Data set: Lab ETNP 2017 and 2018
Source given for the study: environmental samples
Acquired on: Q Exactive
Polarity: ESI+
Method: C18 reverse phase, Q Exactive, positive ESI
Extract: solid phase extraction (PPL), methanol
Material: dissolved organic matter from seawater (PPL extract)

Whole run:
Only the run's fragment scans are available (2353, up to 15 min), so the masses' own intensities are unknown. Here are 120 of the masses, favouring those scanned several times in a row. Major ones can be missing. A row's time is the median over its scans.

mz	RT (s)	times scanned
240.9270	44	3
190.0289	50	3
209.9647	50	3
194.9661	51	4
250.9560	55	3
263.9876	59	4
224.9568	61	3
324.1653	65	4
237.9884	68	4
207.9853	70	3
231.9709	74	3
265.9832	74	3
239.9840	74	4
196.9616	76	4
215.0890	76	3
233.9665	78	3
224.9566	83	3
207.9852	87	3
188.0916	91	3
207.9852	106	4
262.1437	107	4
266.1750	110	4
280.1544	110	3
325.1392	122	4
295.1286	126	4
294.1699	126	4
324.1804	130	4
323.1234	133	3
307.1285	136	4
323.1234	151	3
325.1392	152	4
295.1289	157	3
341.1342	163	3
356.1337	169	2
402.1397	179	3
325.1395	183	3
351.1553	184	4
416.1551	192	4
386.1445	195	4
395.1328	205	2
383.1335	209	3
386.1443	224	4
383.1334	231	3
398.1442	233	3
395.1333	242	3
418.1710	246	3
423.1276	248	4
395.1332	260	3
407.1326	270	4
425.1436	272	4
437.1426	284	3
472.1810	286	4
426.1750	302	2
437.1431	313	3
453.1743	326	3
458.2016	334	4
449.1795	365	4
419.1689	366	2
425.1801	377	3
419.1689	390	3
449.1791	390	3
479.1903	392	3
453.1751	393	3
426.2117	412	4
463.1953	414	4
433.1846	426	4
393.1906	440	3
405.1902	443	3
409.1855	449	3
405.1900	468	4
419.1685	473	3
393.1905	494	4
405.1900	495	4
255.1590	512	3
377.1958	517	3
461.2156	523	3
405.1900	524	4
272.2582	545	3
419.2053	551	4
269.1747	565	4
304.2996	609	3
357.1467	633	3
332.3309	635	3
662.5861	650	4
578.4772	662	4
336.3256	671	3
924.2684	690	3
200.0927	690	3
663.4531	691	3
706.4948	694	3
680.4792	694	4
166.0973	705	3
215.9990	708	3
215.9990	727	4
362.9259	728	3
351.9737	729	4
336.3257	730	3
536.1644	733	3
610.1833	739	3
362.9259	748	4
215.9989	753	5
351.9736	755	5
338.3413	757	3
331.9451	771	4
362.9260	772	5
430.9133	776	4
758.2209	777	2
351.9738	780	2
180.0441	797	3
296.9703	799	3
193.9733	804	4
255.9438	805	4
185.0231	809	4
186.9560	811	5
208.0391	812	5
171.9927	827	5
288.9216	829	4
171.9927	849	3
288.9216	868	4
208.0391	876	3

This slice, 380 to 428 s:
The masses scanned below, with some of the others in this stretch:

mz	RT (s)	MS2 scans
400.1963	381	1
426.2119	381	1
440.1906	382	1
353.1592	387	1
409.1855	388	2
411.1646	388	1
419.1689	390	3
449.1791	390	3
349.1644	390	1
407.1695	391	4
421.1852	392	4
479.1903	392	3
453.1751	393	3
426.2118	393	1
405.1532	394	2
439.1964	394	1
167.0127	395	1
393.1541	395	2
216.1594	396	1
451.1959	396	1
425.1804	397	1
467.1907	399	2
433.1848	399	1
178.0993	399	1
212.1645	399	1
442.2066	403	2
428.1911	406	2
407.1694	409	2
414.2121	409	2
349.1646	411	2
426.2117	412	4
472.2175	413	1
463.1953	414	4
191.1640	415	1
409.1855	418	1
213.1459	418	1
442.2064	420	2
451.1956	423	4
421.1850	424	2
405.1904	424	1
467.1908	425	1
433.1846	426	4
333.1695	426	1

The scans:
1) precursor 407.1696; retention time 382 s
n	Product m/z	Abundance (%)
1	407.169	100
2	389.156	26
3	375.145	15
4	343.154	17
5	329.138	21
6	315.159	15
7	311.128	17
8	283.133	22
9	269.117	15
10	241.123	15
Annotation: C21H27O8+; most likely C21H26O8 as [M+H]+. No structure assigned. Confidence 0.91.
Fragment ions:
- 241.123 C16H17O2+
- 269.117 C17H17O3+
- 283.133 C18H19O3+
- 311.128 C19H19O4+
- 315.159 C19H23O4+ (C2H4O4 lost)
- 329.138 C19H21O5+ (C2H6O3 lost)
- 343.154 C20H23O5+ (CH2O2 + H2O lost)
- 375.145 C20H23O7+ (CH4O lost)
- 407.169 C21H27O8+ precursor

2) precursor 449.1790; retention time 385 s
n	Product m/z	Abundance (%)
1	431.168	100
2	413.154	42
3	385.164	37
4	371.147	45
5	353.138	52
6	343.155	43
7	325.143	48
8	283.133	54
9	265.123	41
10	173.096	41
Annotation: Likely calcium adduct ion: CaC17H33N2O9+. Confidence 0.59.

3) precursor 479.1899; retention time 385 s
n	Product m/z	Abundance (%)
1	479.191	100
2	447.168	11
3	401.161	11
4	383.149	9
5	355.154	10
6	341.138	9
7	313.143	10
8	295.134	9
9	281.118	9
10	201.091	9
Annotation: C24H31O10+; most likely C24H30O10 as [M+H]+. No structure assigned. This scan alone may not settle the call. Confidence 0.77.
Fragment ions:
- 201.091 C13H13O2+
- 281.118 C18H17O3+
- 295.134 C19H19O3+
- 313.143 C19H21O4+
- 341.138 C20H21O5+
- 355.154 C21H23O5+
- 383.149 C22H23O6+
- 401.161 C22H25O7+ (C2H6O3 lost)
- 479.191 C24H31O10+ precursor

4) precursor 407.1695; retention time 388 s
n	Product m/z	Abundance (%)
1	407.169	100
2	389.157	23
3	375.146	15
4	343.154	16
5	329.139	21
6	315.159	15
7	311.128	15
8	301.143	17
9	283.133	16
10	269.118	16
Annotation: C21H27O8+; most likely C21H26O8 as [M+H]+. No structure assigned. Confidence 0.92.
Fragment ions:
- 269.118 C17H17O3+
- 283.133 C18H19O3+
- 301.143 C18H21O4+
- 311.128 C19H19O4+
- 315.159 C19H23O4+ (C2H4O4 lost)
- 329.139 C19H21O5+ (C2H6O3 lost)
- 343.154 C20H23O5+ (CH2O2 + H2O lost)
- 407.169 C21H27O8+ precursor

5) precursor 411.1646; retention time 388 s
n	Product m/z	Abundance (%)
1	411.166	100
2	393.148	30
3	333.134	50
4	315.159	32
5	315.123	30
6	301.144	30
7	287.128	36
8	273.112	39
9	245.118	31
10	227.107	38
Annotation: C20H27O9+; most likely C20H26O9 as [M+H]+. No structure assigned. Confidence 0.89.
Fragment ions:
- 227.107 C15H15O2+
- 245.118 C15H17O3+
- 273.112 C16H17O4+
- 287.128 C17H19O4+
- 301.144 C18H21O4+
- 315.123 C18H19O5+
- 315.159 C19H23O4+ (CH4O5 lost)
- 333.134 C18H21O6+ (C2H6O3 lost)
- 411.166 C20H27O9+ precursor

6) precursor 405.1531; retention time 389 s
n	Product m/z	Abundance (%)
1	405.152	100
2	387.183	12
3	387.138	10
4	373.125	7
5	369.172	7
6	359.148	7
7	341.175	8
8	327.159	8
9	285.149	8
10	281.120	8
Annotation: The ion is C21H25O8+. Possibly formed in the source. Confidence 0.95.
Fragment ions:
- 285.149 C18H21O3+
- 327.159 C20H23O4+ (CH2O4 lost)
- 359.148 C20H23O6+ (CH2O2 lost)
- 405.152 C21H25O8+ precursor

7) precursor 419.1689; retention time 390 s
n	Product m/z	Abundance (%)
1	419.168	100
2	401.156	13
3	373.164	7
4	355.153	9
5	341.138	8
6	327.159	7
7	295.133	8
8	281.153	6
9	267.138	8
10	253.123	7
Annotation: Ion formula probably C22H27O8+. Confidence 0.57.
Fragment ions:
- 253.123 C17H17O2+
- 267.138 C18H19O2+
- 281.153 C19H21O2+
- 295.133 C19H19O3+
- 327.159 C20H23O4+ (C2H4O4 lost)
- 341.138 C20H21O5+ (C2H6O3 lost)
- 355.153 C21H23O5+ (CH2O2 + H2O lost)
- 373.164 C21H25O6+ (CH2O2 lost)
- 419.168 C22H27O8+ precursor

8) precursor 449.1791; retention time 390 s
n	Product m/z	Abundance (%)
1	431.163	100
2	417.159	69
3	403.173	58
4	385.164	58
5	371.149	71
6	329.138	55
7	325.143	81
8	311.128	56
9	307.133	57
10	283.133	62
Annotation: Likely metal adduct ion. Confidence 0.62.

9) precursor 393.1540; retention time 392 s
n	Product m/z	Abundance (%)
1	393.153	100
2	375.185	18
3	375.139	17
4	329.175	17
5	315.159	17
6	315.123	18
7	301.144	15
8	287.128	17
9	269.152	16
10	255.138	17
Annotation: C20H25O8+; most likely C20H24O8 as [M+H]+. No structure assigned. Confidence 0.87.
Fragment ions:
- 255.138 C17H19O2+
- 287.128 C17H19O4+
- 301.144 C18H21O4+ (C2H4O4 lost)
- 315.123 C18H19O5+ (C2H6O3 lost)
- 315.159 C19H23O4+ (CH2O4 lost)
- 393.153 C20H25O8+ precursor

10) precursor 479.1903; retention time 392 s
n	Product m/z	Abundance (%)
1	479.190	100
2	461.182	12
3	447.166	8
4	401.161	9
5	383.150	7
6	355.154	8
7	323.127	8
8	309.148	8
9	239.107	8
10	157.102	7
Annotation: The ion is C24H31O10+. Confidence 0.90.
Fragment ions:
- 157.102 C12H13+
- 239.107 C16H15O2+
- 309.148 C20H21O3+
- 355.154 C21H23O5+
- 447.166 C23H27O9+ (CH4O lost)
- 479.190 C24H31O10+ precursor

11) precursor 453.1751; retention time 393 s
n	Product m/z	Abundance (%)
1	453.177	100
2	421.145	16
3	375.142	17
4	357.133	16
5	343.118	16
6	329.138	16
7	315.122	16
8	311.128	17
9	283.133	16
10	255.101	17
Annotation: C22H29O10+; most likely C22H28O10 as [M+H]+. No structure assigned. Confidence 0.89.
Fragment ions:
- 255.101 C16H15O3+
- 283.133 C18H19O3+
- 311.128 C19H19O4+
- 315.122 C18H19O5+
- 329.138 C19H21O5+
- 343.118 C19H19O6+
- 357.133 C20H21O6+
- 453.177 C22H29O10+ precursor
Possible structures for C22H28O10 [M+H]+ (probability):
- CC(=O)OC1C(C)C2(O)C(O)C(=O)OC3CC4C(C)=CC(=O)C(O)C4(C)C4C1(O)OCC342, p=15%
- COC(=O)C12CCC3C(C)(CC(=O)O)C(C(C)=O)CC4OC(=O)C(OC(C)=O)C1C43CO2 (in silico), p=7%
- other, p=78%

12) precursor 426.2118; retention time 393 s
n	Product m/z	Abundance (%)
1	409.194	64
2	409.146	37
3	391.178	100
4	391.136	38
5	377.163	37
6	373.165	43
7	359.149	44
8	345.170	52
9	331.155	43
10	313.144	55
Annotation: C21H32NO8+; most likely C21H28O8 as [M+NH4]+. No structure assigned. Confidence 0.97.
Fragment ions:
- 313.144 C19H21O4+
- 331.155 C19H23O5+
- 345.170 C20H25O5+
- 359.149 C20H23O6+
- 373.165 C21H25O6+ (2 H2O + NH3 lost)

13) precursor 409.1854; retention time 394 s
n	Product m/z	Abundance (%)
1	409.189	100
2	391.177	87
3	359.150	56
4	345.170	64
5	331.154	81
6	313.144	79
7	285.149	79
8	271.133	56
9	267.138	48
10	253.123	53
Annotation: C21H29O8+; most likely C21H28O8 as [M+H]+. No structure assigned. Confidence 0.96.
Fragment ions:
- 267.138 C18H19O2+
- 271.133 C17H19O3+
- 285.149 C18H21O3+
- 313.144 C19H21O4+
- 331.154 C19H23O5+ (C2H6O3 lost)
- 345.170 C20H25O5+ (CH2O2 + H2O lost)
- 359.150 C20H23O6+
- 409.189 C21H29O8+ precursor

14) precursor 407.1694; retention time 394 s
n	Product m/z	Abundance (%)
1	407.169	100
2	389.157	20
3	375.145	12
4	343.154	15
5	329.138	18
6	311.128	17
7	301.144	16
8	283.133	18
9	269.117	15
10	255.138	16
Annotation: C21H27O8+; most likely C21H26O8 as [M+H]+. No structure assigned. Confidence 0.91.
Fragment ions:
- 255.138 C17H19O2+
- 269.117 C17H17O3+
- 283.133 C18H19O3+
- 301.144 C18H21O4+
- 311.128 C19H19O4+
- 329.138 C19H21O5+ (C2H6O3 lost)
- 343.154 C20H23O5+ (CH2O2 + H2O lost)
- 375.145 C20H23O7+ (CH4O lost)
- 407.169 C21H27O8+ precursor

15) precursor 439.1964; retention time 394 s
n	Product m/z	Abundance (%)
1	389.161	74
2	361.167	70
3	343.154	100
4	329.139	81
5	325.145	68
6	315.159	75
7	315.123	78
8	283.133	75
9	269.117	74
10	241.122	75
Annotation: Likely calcium adduct ion: CaC18H38NO6Cl+. Confidence 0.61.

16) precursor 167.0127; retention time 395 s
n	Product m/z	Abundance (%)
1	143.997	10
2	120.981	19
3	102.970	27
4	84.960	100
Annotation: Likely inorganic or metal-containing ion. Confidence 0.80.

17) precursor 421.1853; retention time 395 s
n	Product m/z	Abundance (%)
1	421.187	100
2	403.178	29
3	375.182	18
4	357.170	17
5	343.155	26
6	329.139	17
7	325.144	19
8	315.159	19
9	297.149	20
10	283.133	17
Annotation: C22H29O8+; most likely C22H28O8 as [M+H]+. No structure assigned. Confidence 0.83. Likely class: Prenol lipids.
Fragment ions:
- 283.133 C18H19O3+
- 297.149 C19H21O3+
- 315.159 C19H23O4+
- 325.144 C20H21O4+
- 329.139 C19H21O5+ (C3H8O3 lost)
- 343.155 C20H23O5+ (C2H6O3 lost)
- 357.170 C21H25O5+ (CH2O2 + H2O lost)
- 421.187 C22H29O8+ precursor

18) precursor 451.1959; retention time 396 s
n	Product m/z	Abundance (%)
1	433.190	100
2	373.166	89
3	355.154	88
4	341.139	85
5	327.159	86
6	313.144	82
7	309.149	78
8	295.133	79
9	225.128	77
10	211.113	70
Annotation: The ion is C23H31O9+. This scan alone may not settle the call. Confidence 0.97.
Fragment ions:
- 225.128 C16H17O+
- 309.149 C20H21O3+
- 313.144 C19H21O4+
- 327.159 C20H23O4+
- 341.139 C20H21O5+
- 355.154 C21H23O5+

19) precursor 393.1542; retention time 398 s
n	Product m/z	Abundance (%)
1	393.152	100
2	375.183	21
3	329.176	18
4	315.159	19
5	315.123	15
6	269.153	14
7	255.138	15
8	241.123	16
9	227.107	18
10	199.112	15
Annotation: C20H25O8+; most likely C20H24O8 as [M+H]+. No structure assigned. Confidence 0.86.
Fragment ions:
- 199.112 C14H15O+
- 227.107 C15H15O2+
- 241.123 C16H17O2+
- 255.138 C17H19O2+
- 269.153 C18H21O2+
- 315.123 C18H19O5+ (C2H6O3 lost)
- 315.159 C19H23O4+ (CH2O4 lost)
- 393.152 C20H25O8+ precursor

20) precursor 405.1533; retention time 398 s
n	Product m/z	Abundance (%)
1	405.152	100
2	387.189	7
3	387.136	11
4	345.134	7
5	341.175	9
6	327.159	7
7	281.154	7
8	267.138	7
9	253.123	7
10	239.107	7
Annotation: Ion formula probably C21H25O8+. Possibly formed in the source. Confidence 0.87.
Fragment ions:
- 239.107 C16H15O2+
- 267.138 C18H19O2+
- 281.154 C19H21O2+
- 327.159 C20H23O4+ (CH2O4 lost)
- 345.134 C19H21O6+ (C2H4O2 lost)
- 405.152 C21H25O8+ precursor

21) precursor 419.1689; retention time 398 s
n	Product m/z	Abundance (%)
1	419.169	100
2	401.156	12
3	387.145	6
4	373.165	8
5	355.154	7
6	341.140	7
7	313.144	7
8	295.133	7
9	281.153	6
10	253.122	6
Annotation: Likely metal adduct ion. Confidence 0.69.

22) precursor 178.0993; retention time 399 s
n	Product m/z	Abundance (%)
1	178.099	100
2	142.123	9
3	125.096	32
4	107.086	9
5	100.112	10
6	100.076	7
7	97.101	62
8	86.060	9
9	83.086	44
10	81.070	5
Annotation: [M+H]+ of C8H16ClNO; best candidate, uncertain: 8-chlorooctanamide, NC(=O)CCCCCCCCl. Confidence 0.64.
Fragment ions:
- 81.070 C6H9+
- 83.086 C6H11+ (C2H6ClNO lost)
- 86.060 C4H8NO+ (C4H9Cl lost)
- 97.101 C7H13+ (CH4ClNO lost)
- 100.076 C5H10NO+ (C3H7Cl lost)
- 100.112 C6H14N+ (C2H3ClO lost)
- 142.123 C8H16NO+ (HCl lost)
- 178.099 C8H17ClNO+ precursor
Possible structures for C8H16ClNO [M+H]+ (probability):
- 8-chlorooctanamide, NC(=O)CCCCCCCCl, p=64%
- other, p=36%

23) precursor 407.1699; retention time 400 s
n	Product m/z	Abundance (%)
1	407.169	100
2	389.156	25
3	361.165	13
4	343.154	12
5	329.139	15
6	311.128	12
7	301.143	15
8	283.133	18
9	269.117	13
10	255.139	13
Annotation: C21H27O8+; most likely C21H26O8 as [M+H]+. No structure assigned. Confidence 0.87.
Fragment ions:
- 269.117 C17H17O3+
- 283.133 C18H19O3+
- 301.143 C18H21O4+
- 311.128 C19H19O4+
- 329.139 C19H21O5+ (C2H6O3 lost)
- 343.154 C20H23O5+ (CH2O2 + H2O lost)
- 361.165 C20H25O6+ (CH2O2 lost)
- 407.169 C21H27O8+ precursor

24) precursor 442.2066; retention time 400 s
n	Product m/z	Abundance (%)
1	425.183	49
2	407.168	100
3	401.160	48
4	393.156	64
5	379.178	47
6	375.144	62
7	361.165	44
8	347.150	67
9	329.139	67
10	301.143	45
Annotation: C21H32NO9+; most likely C21H28O9 as [M+NH4]+. No structure assigned. Confidence 0.95.
Fragment ions:
- 301.143 C18H21O4+
- 329.139 C19H21O5+
- 347.150 C19H23O6+
- 361.165 C20H25O6+
- 375.144 C20H23O7+
- 393.156 C20H25O8+

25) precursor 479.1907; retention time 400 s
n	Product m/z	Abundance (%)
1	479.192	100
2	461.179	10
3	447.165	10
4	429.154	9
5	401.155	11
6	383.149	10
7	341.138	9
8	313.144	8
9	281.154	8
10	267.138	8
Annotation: C24H31O10+; most likely C24H30O10 as [M+H]+. No structure assigned. Confidence 0.83.
Fragment ions:
- 267.138 C18H19O2+
- 281.154 C19H21O2+
- 313.144 C19H21O4+
- 341.138 C20H21O5+
- 383.149 C22H23O6+
- 429.154 C23H25O8+
- 447.165 C23H27O9+ (CH4O lost)
- 461.179 C24H29O9+ (H2O lost)
- 479.192 C24H31O10+ precursor

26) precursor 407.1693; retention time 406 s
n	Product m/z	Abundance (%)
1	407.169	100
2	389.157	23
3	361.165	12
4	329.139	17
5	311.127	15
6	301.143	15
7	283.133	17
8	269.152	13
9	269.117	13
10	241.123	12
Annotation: Ion formula probably C21H27O8+. Confidence 0.89.
Fragment ions:
- 241.123 C16H17O2+
- 269.117 C17H17O3+
- 283.133 C18H19O3+
- 301.143 C18H21O4+
- 311.127 C19H19O4+
- 329.139 C19H21O5+ (C2H6O3 lost)
- 361.165 C20H25O6+ (CH2O2 lost)
- 407.169 C21H27O8+ precursor
Possible structures for C21H26O8 [M+H]+ (probability):
- Ailantinol A, COC(=O)C(C)C1CC(=O)OC2CC3C(C)=CC(=O)C(O)C3(C)C3C(=O)OCC213, p=19%
- other, p=81%

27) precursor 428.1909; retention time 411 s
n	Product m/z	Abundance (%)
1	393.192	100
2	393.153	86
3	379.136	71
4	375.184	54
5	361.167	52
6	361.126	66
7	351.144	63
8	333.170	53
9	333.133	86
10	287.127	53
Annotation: C20H30NO9+; most likely C20H26O9 as [M+NH4]+. No structure assigned.

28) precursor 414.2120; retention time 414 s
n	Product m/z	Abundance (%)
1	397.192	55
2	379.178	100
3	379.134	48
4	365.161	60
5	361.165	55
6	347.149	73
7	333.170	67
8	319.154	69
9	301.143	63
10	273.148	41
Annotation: C20H32NO8+; most likely C20H28O8 as [M+NH4]+. No structure assigned. Confidence 0.97.
Fragment ions:
- 273.148 C17H21O3+
- 301.143 C18H21O4+
- 319.154 C18H23O5+
- 333.170 C19H25O5+
- 347.149 C19H23O6+
- 361.165 C20H25O6+ (2 H2O + NH3 lost)

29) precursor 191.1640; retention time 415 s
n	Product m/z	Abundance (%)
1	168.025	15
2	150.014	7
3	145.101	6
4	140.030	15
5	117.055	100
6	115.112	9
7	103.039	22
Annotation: Ion formula probably C10H23O3+. This ion alone may not settle the call. Much of the strong signal is not assigned to this ion.

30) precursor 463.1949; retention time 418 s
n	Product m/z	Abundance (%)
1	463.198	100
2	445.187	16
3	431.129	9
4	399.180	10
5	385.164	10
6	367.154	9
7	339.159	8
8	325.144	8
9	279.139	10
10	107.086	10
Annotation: The ion is C24H31O9+. This scan alone may not settle the call. Confidence 0.95.
Fragment ions:
- 107.086 C8H11+
- 279.139 C19H19O2+
- 325.144 C20H21O4+
- 339.159 C21H23O4+
- 367.154 C22H23O5+
- 385.164 C22H25O6+ (C2H6O3 lost)
- 399.180 C23H27O6+ (CH2O2 + H2O lost)
- 463.198 C24H31O9+ precursor
Possible structures for C24H30O9 [M+H]+ (probability):
- COC(=O)C1CC(OC(C)=O)C(=O)C2C1(C)CCC1C(=O)OC(C(O)c3ccco3)CC12C, p=6%
- Retrocalamin, COC(=O)CC(O)C1(C)CC(=O)C(O)C2(C)C1CCC1(C)C(c3ccoc3)OC(=O)C3OC312, p=4%
- other, p=90%

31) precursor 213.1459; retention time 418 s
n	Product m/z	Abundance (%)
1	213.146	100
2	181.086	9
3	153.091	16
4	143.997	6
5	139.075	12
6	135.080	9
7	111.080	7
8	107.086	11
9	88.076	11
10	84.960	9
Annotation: Ion formula probably C10H22NaO3+. This ion alone may not settle the call.

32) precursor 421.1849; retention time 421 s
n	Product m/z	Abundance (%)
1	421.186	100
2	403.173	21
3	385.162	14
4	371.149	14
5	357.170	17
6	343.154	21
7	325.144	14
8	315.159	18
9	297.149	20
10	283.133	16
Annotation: C22H29O8+; most likely C22H28O8 as [M+H]+. No structure assigned. Confidence 0.83.
Fragment ions:
- 283.133 C18H19O3+
- 297.149 C19H21O3+
- 315.159 C19H23O4+
- 325.144 C20H21O4+
- 343.154 C20H23O5+ (C2H6O3 lost)
- 357.170 C21H25O5+ (CH2O2 + H2O lost)
- 371.149 C21H23O6+
- 421.186 C22H29O8+ precursor

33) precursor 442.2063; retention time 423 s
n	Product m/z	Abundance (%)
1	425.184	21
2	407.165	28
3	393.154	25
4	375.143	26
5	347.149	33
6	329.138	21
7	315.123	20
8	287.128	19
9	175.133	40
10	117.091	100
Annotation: C21H32NO9+; most likely C21H28O9 as [M+NH4]+. No structure assigned. Confidence 0.89.
Fragment ions:
- 117.091 C6H13O2+
- 175.133 C9H19O3+
- 315.123 C18H19O5+
- 329.138 C19H21O5+
- 347.149 C19H23O6+
- 375.143 C20H23O7+
- 393.154 C20H25O8+

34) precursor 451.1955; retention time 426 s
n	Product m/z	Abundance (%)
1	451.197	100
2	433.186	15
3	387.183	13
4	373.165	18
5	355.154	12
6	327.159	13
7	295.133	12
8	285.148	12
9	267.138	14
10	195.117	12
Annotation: C23H31O9+; most likely C23H30O9 as [M+H]+. No structure assigned. Confidence 0.83.
Fragment ions:
- 195.117 C15H15+
- 267.138 C18H19O2+
- 285.148 C18H21O3+
- 327.159 C20H23O4+
- 355.154 C21H23O5+
- 373.165 C21H25O6+ (C2H6O3 lost)
- 433.186 C23H29O8+ (H2O lost)
- 451.197 C23H31O9+ precursor

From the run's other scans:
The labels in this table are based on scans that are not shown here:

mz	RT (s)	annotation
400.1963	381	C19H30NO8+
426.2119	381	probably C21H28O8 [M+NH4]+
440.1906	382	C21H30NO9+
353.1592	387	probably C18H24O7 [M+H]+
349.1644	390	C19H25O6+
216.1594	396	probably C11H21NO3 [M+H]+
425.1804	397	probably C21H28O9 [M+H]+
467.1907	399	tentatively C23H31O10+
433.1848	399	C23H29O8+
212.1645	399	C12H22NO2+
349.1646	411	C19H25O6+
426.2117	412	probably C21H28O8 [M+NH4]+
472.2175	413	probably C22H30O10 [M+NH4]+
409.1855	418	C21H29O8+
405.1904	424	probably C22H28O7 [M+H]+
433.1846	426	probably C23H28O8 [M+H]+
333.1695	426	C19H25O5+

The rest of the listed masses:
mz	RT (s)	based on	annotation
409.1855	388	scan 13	probably C21H28O8 [M+H]+
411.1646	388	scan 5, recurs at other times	probably C20H26O9 [M+H]+ (perhaps background, or a peak's tail)
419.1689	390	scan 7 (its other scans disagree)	tentatively C22H27O8+
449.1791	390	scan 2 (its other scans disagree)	probably a calcium adduct ion
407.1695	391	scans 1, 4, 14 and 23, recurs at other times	probably C21H26O8 [M+H]+ (perhaps background, or a peak's tail)
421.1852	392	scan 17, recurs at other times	probably C22H28O8 [M+H]+ (perhaps background, or a peak's tail)
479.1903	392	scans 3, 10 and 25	probably C24H30O10 [M+H]+
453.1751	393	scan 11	probably C22H28O10 [M+H]+
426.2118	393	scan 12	probably C21H28O8 [M+NH4]+
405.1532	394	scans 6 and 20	probably C21H25O8+
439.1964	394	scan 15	probably a calcium adduct ion
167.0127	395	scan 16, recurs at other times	probably an inorganic or metal-containing ion (perhaps background, or a peak's tail)
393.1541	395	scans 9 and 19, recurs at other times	probably C20H24O8 [M+H]+ (perhaps background, or a peak's tail)
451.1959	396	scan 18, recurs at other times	probably C23H31O9+ (perhaps background, or a peak's tail)
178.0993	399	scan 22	tentatively 8-chlorooctanamide, C8H16ClNO [M+H]+
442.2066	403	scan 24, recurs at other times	probably C21H28O9 [M+NH4]+ (perhaps background, or a peak's tail)
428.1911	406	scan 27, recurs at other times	probably C20H26O9 [M+NH4]+ (perhaps background, or a peak's tail)
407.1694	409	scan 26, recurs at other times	tentatively C21H27O8+ (perhaps background, or a peak's tail)
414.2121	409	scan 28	probably C20H28O8 [M+NH4]+
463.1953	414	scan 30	probably C24H31O9+
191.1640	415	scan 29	tentatively C10H23O3+ (the spectrum may be mixed)
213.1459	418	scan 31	tentatively C10H22NaO3+
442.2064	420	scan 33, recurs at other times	probably C21H28O9 [M+NH4]+ (perhaps background, or a peak's tail)
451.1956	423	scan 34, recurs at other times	probably C23H30O9 [M+H]+ (perhaps background, or a peak's tail)
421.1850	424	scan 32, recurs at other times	probably C22H28O8 [M+H]+ (perhaps background, or a peak's tail)
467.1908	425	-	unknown